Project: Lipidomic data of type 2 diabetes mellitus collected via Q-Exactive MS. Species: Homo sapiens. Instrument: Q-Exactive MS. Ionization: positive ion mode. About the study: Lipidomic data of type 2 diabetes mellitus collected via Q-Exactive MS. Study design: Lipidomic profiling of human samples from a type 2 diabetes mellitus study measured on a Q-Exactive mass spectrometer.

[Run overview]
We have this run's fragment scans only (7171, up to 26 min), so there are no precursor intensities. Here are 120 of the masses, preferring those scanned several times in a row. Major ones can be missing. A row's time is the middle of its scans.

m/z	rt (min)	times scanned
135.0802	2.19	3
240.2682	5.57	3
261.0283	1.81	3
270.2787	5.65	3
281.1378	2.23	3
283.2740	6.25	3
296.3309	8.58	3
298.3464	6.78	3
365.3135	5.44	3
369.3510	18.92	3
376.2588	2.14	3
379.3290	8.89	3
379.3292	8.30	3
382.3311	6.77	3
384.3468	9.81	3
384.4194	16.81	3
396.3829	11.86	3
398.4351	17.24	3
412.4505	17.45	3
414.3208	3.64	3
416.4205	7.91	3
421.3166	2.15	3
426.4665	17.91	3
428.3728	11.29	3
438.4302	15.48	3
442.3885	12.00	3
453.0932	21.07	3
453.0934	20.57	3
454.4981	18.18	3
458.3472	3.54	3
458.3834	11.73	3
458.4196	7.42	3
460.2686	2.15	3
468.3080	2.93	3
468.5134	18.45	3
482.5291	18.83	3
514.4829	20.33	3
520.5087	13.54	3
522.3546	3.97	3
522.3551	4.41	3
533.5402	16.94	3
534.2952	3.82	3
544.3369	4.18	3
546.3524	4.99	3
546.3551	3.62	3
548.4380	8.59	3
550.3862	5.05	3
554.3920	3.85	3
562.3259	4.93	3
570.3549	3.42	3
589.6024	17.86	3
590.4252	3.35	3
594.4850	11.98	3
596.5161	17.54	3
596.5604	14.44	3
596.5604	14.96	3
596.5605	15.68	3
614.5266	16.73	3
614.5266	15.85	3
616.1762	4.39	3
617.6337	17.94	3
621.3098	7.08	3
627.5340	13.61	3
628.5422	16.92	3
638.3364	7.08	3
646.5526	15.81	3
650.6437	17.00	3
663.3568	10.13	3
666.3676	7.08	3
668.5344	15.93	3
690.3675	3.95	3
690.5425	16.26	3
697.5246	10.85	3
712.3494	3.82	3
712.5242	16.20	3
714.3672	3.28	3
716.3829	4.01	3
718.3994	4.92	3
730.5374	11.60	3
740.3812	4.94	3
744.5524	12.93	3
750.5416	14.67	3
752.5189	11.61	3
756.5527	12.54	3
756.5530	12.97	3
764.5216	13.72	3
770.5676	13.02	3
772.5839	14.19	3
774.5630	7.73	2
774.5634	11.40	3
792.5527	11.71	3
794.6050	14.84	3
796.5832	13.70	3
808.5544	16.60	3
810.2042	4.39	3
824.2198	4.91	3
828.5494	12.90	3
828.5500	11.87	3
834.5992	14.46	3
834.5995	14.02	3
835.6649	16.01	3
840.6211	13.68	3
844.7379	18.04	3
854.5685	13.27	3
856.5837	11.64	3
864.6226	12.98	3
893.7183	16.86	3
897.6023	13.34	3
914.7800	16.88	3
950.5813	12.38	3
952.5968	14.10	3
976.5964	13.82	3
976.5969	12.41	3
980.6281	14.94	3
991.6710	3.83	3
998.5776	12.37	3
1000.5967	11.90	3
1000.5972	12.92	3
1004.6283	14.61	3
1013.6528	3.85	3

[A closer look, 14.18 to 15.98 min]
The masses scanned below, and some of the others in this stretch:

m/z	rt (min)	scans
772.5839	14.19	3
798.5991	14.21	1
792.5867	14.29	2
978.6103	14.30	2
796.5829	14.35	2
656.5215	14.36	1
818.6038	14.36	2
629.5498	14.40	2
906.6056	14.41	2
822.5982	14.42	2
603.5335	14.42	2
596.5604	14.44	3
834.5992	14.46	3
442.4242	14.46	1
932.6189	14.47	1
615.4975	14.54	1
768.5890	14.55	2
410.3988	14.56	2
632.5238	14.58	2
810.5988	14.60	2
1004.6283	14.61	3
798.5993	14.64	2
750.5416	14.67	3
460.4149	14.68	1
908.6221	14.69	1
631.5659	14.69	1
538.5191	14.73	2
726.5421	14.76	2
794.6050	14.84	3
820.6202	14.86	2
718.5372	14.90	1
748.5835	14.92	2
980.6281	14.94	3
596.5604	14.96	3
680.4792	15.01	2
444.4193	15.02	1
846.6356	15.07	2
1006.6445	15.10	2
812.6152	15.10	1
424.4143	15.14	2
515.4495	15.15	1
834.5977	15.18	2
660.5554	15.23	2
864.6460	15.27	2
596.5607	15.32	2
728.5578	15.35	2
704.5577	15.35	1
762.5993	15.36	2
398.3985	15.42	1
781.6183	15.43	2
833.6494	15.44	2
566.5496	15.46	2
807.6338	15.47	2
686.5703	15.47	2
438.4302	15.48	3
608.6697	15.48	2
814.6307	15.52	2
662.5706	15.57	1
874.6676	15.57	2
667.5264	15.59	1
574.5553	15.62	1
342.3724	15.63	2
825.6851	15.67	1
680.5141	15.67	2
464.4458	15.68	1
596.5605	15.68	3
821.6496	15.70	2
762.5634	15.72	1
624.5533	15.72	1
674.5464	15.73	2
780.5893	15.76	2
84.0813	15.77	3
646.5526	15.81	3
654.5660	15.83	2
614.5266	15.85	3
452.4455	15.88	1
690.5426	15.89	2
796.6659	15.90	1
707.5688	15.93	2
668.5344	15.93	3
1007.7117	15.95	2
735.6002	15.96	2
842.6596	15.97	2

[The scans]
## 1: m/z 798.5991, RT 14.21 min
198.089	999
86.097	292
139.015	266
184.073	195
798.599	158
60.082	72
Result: Ion formula probably C45H85NO8P+.
Annotated peaks: 798.599 C45H85NO8P+ precursor; 198.089 C6H17NO4P+; 184.073 C5H15NO4P+; 139.015 C3H8O4P+; 86.097 C5H12N+; 60.082 C3H10N+

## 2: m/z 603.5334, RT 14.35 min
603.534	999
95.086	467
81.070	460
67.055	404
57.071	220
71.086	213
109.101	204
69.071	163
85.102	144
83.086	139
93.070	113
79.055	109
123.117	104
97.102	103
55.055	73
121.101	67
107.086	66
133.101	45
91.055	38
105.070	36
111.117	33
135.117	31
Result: C39H71O4+; most likely C39H72O5 as [M+H-H2O]+. No structure assigned. (p = 0.90). Likely class: Glycerolipids.
Annotated peaks: 603.534 C39H71O4+ precursor; 135.117 C10H15+; 133.101 C10H13+; 123.117 C9H15+; 121.101 C9H13+; 111.117 C8H15+; 109.101 C8H13+; 107.086 C8H11+; 105.070 C8H9+; 97.102 C7H13+; 95.086 C7H11+; 93.070 C7H9+; 91.055 C7H7+; 85.102 C6H13+; 83.086 C6H11+; 81.070 C6H9+; 79.055 C6H7+; 71.086 C5H11+; 69.071 C5H9+; 67.055 C5H7+; 57.071 C4H9+; 55.055 C4H7+

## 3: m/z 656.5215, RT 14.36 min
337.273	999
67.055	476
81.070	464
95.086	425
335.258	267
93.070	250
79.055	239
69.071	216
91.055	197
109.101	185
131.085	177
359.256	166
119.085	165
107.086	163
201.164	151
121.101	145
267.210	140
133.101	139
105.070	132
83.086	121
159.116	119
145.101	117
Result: Lipid: DG 38:7 (C41H66O5, [M+NH4]+).
Annotated peaks: 337.273 C21H37O3+; 201.164 C15H21+; 159.116 C12H15+; 145.101 C11H13+; 133.101 C10H13+; 131.085 C10H11+; 121.101 C9H13+; 119.085 C9H11+; 109.101 C8H13+; 107.086 C8H11+; 105.070 C8H9+; 95.086 C7H11+; 93.070 C7H9+; 91.055 C7H7+; 83.086 C6H11+; 81.070 C6H9+; 79.055 C6H7+; 69.071 C5H9+; 67.055 C5H7+

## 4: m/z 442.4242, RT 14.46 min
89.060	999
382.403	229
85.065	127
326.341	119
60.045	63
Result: The ion is C27H56NO3+. (p = 0.95).
Annotated peaks: 85.065 C5H9O+; 60.045 C2H6NO+

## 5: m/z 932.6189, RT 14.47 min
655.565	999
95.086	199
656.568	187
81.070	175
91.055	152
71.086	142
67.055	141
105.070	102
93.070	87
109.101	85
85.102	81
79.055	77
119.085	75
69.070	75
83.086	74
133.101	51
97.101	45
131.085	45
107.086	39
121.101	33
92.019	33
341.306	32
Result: [M+NH4]+ of PI 40:4, C49H87O13P (rule-based lipid annotation). Sum composition; the individual chains are not resolved.
Annotated peaks: 133.101 C10H13+; 131.085 C10H11+; 119.085 C9H11+; 109.101 C8H13+; 105.070 C8H9+; 97.101 C7H13+; 95.086 C7H11+; 93.070 C7H9+; 91.055 C7H7+; 85.102 C6H13+; 83.086 C6H11+; 81.070 C6H9+; 79.055 C6H7+; 71.086 C5H11+; 69.070 C5H9+; 67.055 C5H7+

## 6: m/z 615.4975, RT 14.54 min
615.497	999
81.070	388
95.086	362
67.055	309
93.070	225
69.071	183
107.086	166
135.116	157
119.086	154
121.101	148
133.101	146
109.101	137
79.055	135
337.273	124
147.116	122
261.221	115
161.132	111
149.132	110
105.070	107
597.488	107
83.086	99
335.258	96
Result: The ion is C39H67O5+. (p = 0.99). Likely class: Glycerolipids.
Annotated peaks: 615.497 C39H67O5+ precursor; 597.488 C39H65O4+ (H2O lost); 335.258 C21H35O3+; 261.221 C18H29O+; 161.132 C12H17+; 149.132 C11H17+; 147.116 C11H15+; 135.116 C10H15+; 133.101 C10H13+; 121.101 C9H13+; 119.086 C9H11+; 109.101 C8H13+; 107.086 C8H11+; 105.070 C8H9+; 95.086 C7H11+; 93.070 C7H9+; 83.086 C6H11+; 81.070 C6H9+; 79.055 C6H7+; 69.071 C5H9+; 67.055 C5H7+

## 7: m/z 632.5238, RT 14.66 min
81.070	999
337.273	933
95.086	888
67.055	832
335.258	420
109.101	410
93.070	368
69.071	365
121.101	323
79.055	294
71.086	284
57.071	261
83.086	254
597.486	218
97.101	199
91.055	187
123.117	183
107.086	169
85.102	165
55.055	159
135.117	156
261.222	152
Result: [M+NH4]+ of DG 18:2_18:3, C39H66O5 (rule-based lipid annotation). Double-bond positions are not determined.
Annotated peaks: 335.258 C21H35O3+; 261.222 C18H29O+; 135.117 C10H15+; 123.117 C9H15+; 121.101 C9H13+; 109.101 C8H13+; 107.086 C8H11+; 97.101 C7H13+; 95.086 C7H11+; 93.070 C7H9+; 91.055 C7H7+; 85.102 C6H13+; 83.086 C6H11+; 81.070 C6H9+; 79.055 C6H7+; 71.086 C5H11+; 69.071 C5H9+; 67.055 C5H7+; 57.071 C4H9+; 55.055 C4H7+

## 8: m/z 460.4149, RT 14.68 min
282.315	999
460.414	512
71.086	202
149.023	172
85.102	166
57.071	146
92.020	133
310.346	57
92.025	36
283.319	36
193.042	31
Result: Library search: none. Ranked ion formulas (unconfirmed): C30H54NO2+ 0.74. Top candidate: [M+H]+ of C30H53NO2. Under C30H54NO2+: fragment formulas: 282.315 C19H40N+, 85.102 C6H13+, 71.086 C5H11+, 57.071 C4H9+.

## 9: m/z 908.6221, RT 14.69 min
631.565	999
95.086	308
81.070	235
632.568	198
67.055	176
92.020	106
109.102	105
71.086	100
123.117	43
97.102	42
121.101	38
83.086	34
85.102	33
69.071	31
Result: Lipid: PI 38:2 (C47H87O13P, [M+NH4]+). Only the total of carbons and double bonds is known.
Annotated peaks: 123.117 C9H15+; 109.102 C8H13+; 97.102 C7H13+; 95.086 C7H11+; 81.070 C6H9+; 71.086 C5H11+; 67.055 C5H7+

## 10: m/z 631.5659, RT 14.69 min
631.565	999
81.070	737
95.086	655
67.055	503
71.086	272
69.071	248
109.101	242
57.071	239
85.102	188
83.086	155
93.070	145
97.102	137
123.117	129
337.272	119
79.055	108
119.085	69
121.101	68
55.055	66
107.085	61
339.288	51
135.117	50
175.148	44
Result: Ion formula probably C41H75O4+.
Annotated peaks: 631.565 C41H75O4+ precursor; 175.148 C13H19+; 135.117 C10H15+; 123.117 C9H15+; 121.101 C9H13+; 119.085 C9H11+; 109.101 C8H13+; 107.085 C8H11+; 97.102 C7H13+; 95.086 C7H11+; 93.070 C7H9+; 85.102 C6H13+; 83.086 C6H11+; 81.070 C6H9+; 79.055 C6H7+; 71.086 C5H11+; 69.071 C5H9+; 67.055 C5H7+; 57.071 C4H9+; 55.055 C4H7+

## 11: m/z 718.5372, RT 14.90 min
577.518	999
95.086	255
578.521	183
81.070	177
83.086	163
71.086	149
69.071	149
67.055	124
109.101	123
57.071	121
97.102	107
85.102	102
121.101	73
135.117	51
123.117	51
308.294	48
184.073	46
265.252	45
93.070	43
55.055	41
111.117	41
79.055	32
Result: Fragments are those of a phosphatidylethanolamine. Mass fits PE 34:1, C39H76NO8P, as [M+H]+. Sum composition; the individual chains are not resolved.
Annotated peaks: 135.117 C10H15+; 123.117 C9H15+; 121.101 C9H13+; 111.117 C8H15+; 109.101 C8H13+; 97.102 C7H13+; 95.086 C7H11+; 93.070 C7H9+; 85.102 C6H13+; 83.086 C6H11+; 81.070 C6H9+; 71.086 C5H11+; 69.071 C5H9+; 67.055 C5H7+; 57.071 C4H9+; 55.055 C4H7+

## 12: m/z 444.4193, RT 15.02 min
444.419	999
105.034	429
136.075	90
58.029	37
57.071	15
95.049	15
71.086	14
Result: C30H54NO+; most likely C30H53NO as [M+H]+. No structure assigned. (p = 0.98). Likely class: Benzene and substituted derivatives.
Possible structures for C30H53NO [M+H]+ (probability): CCCCCCCCCCCCCCCCCCCCCCN(C)C(=O)c1ccccc1 (in silico) (18%); other (82%)
Annotated peaks: 444.419 C30H54NO+ precursor; 136.075 C8H10NO+; 105.034 C7H5O+; 58.029 C2H4NO+

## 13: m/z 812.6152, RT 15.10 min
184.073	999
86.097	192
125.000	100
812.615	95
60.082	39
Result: Fragments are those of a phosphatidylcholine. Mass fits PC 38:3, C46H86NO8P, as [M+H]+.
Annotated peaks: 812.615 C46H87NO8P+ precursor; 184.073 C5H15NO4P+; 125.000 C2H6O4P+; 86.097 C5H12N+

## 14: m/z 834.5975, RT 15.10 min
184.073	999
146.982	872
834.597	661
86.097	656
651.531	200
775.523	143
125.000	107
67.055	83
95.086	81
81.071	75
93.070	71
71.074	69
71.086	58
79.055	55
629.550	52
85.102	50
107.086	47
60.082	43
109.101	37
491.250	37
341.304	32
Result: Elutes with scan 13, and the two masses fit one molecule, C46H86NO8P, as [M+H]+ there and [M+Na]+ here. That would make the ion C46H86NNaO8P+.
Annotated peaks: 834.597 C46H86NNaO8P+ precursor; 146.982 C2H5NaO4P+; 107.086 C8H11+; 95.086 C7H11+; 93.070 C7H9+; 86.097 C5H12N+; 85.102 C6H13+; 81.071 C6H9+; 79.055 C6H7+; 71.086 C5H11+; 67.055 C5H7+; 60.082 C3H10N+

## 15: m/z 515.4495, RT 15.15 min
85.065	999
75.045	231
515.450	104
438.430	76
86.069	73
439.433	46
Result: Ion formula probably C30H60NO5+. What was isolated is the M+1 isotope of that ion. (p = 0.64)

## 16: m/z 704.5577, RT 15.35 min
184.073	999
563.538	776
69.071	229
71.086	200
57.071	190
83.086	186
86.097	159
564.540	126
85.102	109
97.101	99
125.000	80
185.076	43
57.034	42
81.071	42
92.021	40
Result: The ion is C39H79NO7P+. (p = 0.93). Likely class: Glycerophospholipids.
Annotated peaks: 184.073 C5H15NO4P+; 125.000 C2H6O4P+; 97.101 C7H13+; 86.097 C5H12N+; 85.102 C6H13+; 83.086 C6H11+; 81.071 C6H9+; 71.086 C5H11+; 69.071 C5H9+; 57.071 C4H9+; 57.034 C3H5O+

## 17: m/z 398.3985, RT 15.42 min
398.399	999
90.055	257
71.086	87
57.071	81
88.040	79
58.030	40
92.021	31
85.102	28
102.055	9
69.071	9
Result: C25H52NO2+; most likely C25H51NO2 as [M+H]+. No structure assigned. (p = 0.94).
Annotated peaks: 398.399 C25H52NO2+ precursor; 90.055 C3H8NO2+; 88.040 C3H6NO2+; 85.102 C6H13+; 71.086 C5H11+; 58.030 C2H4NO+; 57.071 C4H9+

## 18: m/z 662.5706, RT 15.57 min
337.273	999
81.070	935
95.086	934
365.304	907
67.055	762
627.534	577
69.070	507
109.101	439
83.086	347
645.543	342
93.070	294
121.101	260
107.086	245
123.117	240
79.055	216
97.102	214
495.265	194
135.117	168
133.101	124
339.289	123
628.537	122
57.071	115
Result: DG 18:2_20:2, C41H72O5, [M+NH4]+; diacylglycerol by its class-specific fragments.
Annotated peaks: 135.117 C10H15+; 133.101 C10H13+; 123.117 C9H15+; 121.101 C9H13+; 109.101 C8H13+; 107.086 C8H11+; 97.102 C7H13+; 95.086 C7H11+; 93.070 C7H9+; 83.086 C6H11+; 81.070 C6H9+; 79.055 C6H7+; 69.070 C5H9+; 67.055 C5H7+; 57.071 C4H9+

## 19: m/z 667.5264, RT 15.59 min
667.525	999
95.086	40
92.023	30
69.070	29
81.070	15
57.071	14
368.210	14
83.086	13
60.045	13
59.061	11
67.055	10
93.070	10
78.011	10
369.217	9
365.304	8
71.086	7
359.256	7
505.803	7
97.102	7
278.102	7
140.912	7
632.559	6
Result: Elutes with scan 18, and together they fit one molecule, C41H72O5, as [M+NH4]+ there and [M+Na]+ here. That would make the ion C41H72NaO5+.
Annotated peaks: 667.525 C41H72NaO5+ precursor; 365.304 C21H42NaO3+; 359.256 C21H36NaO3+; 97.102 C7H13+; 95.086 C7H11+; 93.070 C7H9+; 83.086 C6H11+; 81.070 C6H9+; 71.086 C5H11+; 69.070 C5H9+; 67.055 C5H7+; 57.071 C4H9+

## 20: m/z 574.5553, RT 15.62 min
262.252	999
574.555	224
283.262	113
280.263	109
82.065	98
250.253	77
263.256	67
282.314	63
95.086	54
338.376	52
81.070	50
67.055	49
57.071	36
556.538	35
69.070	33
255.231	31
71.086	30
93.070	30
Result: The ion is C38H72NO2+.

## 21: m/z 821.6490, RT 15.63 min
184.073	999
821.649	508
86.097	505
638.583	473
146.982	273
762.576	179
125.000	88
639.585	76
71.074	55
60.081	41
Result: The ion is C46H91N2NaO6P+. (p = 0.94). Likely class: Sphingolipids.
Annotated peaks: 821.649 C46H91N2NaO6P+ precursor; 146.982 C2H5NaO4P+; 86.097 C5H12N+; 60.081 C3H10N+

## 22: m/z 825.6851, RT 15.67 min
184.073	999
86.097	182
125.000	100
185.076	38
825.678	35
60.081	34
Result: The ion is C48H94N2O6P+. (p = 0.99).
Annotated peaks: 825.678 C48H94N2O6P+ precursor; 184.073 C5H15NO4P+; 125.000 C2H6O4P+; 86.097 C5H12N+

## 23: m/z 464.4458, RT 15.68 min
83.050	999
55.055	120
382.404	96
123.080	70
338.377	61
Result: Ion formula probably C30H58NO2+. Another ion of the same compound would help confirm this. (p = 0.53).
Annotated peaks: 382.404 C25H52NO+ (C5H6O lost); 123.080 C8H11O+; 83.050 C5H7O+; 55.055 C4H7+

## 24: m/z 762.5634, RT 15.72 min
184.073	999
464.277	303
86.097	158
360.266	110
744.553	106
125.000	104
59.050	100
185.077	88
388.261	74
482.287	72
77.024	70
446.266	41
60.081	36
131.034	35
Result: The ion is C41H81NO9P+. (p = 0.96). Likely class: Glycerophospholipids.
Annotated peaks: 388.261 C20H39NO4P+; 360.266 C19H39NO3P+; 184.073 C5H15NO4P+; 125.000 C2H6O4P+; 86.097 C5H12N+; 77.024 C2H5O3+; 59.050 C3H7O+

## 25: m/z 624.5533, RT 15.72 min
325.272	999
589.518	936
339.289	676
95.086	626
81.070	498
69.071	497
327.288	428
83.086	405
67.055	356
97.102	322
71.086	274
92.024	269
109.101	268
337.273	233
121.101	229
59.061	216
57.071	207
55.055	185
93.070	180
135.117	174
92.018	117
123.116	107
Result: DG 35:2, C38H70O5, [M+NH4]+; diacylglycerol by its class-specific fragments.
Annotated peaks: 589.518 C38H69O4+ (H2O + NH3 lost); 135.117 C10H15+; 123.116 C9H15+; 121.101 C9H13+; 109.101 C8H13+; 97.102 C7H13+; 95.086 C7H11+; 93.070 C7H9+; 83.086 C6H11+; 81.070 C6H9+; 71.086 C5H11+; 69.071 C5H9+; 67.055 C5H7+; 57.071 C4H9+; 55.055 C4H7+

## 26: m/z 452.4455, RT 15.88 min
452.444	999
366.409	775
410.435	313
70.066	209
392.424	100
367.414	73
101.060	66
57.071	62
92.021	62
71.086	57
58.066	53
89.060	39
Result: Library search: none. No confident formula. Small ions: 101.060 C5H9O2+, 89.060 C4H9O2+, 71.086 C5H11+, 70.066 C4H8N+, 58.066 C3H8N+. Possible markers: 70.066 (proline immonium).

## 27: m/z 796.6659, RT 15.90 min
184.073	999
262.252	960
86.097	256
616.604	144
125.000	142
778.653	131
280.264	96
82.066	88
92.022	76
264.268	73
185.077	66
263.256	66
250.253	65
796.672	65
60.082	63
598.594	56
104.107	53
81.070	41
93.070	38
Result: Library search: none. No confident formula. Mass differences fit C6H12O6 to 616.604. Small ions: 104.107 C5H14NO+, 86.097 C5H12N+, 82.066 C5H8N+.

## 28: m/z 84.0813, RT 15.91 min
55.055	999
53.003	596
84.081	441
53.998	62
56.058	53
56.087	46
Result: Ion formula probably C5H10N+. (p = 0.85).
Annotated peaks: 84.081 C5H10N+ precursor; 55.055 C4H7+ (CH3N lost)

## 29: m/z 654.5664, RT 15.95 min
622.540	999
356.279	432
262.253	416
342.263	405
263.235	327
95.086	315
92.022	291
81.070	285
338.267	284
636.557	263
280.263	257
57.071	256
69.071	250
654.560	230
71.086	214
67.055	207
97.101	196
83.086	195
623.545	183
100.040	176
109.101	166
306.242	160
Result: Ion formula probably C39H76NO6+. (p = 0.74).
Annotated peaks: 636.557 C39H74NO5+ (H2O lost); 622.540 C38H72NO5+ (CH4O lost); 356.279 C20H38NO4+; 262.253 C18H32N+; 109.101 C8H13+; 100.040 C4H6NO2+; 97.101 C7H13+; 95.086 C7H11+; 83.086 C6H11+; 81.070 C6H9+; 71.086 C5H11+; 69.071 C5H9+; 67.055 C5H7+; 57.071 C4H9+

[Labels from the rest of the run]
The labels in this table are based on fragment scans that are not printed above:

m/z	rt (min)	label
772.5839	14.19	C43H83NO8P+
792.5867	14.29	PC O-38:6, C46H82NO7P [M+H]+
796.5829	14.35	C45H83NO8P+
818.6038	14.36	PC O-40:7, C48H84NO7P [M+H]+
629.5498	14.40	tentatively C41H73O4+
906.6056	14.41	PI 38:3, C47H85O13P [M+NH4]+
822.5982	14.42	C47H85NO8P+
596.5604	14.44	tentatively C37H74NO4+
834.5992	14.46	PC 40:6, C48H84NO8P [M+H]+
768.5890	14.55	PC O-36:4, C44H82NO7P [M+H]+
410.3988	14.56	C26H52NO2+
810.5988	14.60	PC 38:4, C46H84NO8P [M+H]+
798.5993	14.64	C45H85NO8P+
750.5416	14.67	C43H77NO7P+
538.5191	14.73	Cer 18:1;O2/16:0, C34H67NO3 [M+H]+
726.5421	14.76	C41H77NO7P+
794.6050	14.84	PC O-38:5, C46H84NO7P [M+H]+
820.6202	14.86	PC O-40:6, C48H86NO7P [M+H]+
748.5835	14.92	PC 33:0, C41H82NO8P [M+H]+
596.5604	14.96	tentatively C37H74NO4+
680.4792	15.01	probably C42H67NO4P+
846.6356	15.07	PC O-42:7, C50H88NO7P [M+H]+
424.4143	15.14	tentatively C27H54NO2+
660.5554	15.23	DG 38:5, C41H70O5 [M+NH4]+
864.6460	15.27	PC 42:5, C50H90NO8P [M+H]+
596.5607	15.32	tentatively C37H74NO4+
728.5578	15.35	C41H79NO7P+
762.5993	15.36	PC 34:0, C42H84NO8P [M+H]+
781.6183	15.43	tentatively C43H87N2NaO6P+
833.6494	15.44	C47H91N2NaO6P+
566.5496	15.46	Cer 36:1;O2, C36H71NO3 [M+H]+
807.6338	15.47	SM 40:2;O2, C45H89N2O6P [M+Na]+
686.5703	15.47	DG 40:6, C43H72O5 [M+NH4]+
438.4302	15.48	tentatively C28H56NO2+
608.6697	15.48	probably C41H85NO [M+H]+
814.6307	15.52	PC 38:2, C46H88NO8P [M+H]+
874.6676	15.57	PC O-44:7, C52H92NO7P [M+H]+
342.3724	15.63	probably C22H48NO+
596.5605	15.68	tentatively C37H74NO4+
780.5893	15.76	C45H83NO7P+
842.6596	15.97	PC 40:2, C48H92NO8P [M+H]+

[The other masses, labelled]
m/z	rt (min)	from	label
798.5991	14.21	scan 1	tentatively C45H85NO8P+
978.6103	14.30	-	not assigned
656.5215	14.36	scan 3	DG 38:7, C41H66O5 [M+NH4]+
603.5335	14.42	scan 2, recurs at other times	probably C39H72O5 [M+H-H2O]+ (perhaps background, or a peak's tail)
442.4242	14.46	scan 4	C27H56NO3+
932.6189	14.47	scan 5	PI 40:4, C49H87O13P [M+NH4]+
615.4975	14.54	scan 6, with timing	probably [M+H]+ of the molecule that gives 632.5238 (DG 18:2_18:3)
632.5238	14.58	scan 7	DG 18:2_18:3, C39H66O5 [M+NH4]+
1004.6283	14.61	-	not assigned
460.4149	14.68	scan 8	not assigned
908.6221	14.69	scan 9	PI 38:2, C47H87O13P [M+NH4]+
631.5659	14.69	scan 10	tentatively C41H75O4+
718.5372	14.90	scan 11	PE 34:1, C39H76NO8P [M+H]+
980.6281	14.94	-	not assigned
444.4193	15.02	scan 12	probably C30H53NO [M+H]+
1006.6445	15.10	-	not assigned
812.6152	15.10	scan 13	PC 38:3, C46H86NO8P [M+H]+
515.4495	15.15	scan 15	perhaps an isotope peak of C30H60NO5+
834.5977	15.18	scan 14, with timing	probably [M+Na]+ of the molecule that gives 812.6152 (PC 38:3)
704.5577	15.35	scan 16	C39H79NO7P+
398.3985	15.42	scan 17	probably C25H51NO2 [M+H]+
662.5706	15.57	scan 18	DG 18:2_20:2, C41H72O5 [M+NH4]+
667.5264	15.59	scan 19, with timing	probably [M+Na]+ of the molecule that gives 662.5706 (DG 18:2_20:2)
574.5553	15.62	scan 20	probably C38H72NO2+
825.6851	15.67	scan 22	C48H94N2O6P+
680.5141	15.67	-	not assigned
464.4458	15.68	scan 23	tentatively C30H58NO2+
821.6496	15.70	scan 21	C46H91N2NaO6P+
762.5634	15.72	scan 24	C41H81NO9P+
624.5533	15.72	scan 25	DG 35:2, C38H70O5 [M+NH4]+
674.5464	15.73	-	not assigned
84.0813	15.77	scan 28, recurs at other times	tentatively C5H10N+ (perhaps background, or a peak's tail)
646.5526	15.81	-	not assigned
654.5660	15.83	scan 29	tentatively C39H76NO6+
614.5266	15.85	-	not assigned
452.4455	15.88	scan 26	not assigned
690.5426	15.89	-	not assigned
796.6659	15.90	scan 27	not assigned
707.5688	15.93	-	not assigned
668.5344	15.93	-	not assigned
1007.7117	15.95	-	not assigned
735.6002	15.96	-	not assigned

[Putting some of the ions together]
- At 14.58 min, 2 masses probably come from one molecule, DG 18:2_18:3 (C39H66O5): 632.5238 [M+NH4]+ and 615.4975 [M+H]+.
- At 15.10 min, 2 masses probably come from one molecule, PC 38:3 (C46H86NO8P): 812.6152 [M+H]+ and 834.5977 [M+Na]+.
- At 15.57 min, 2 masses probably come from one molecule, DG 18:2_20:2 (C41H72O5): 662.5706 [M+NH4]+ and 667.5264 [M+Na]+.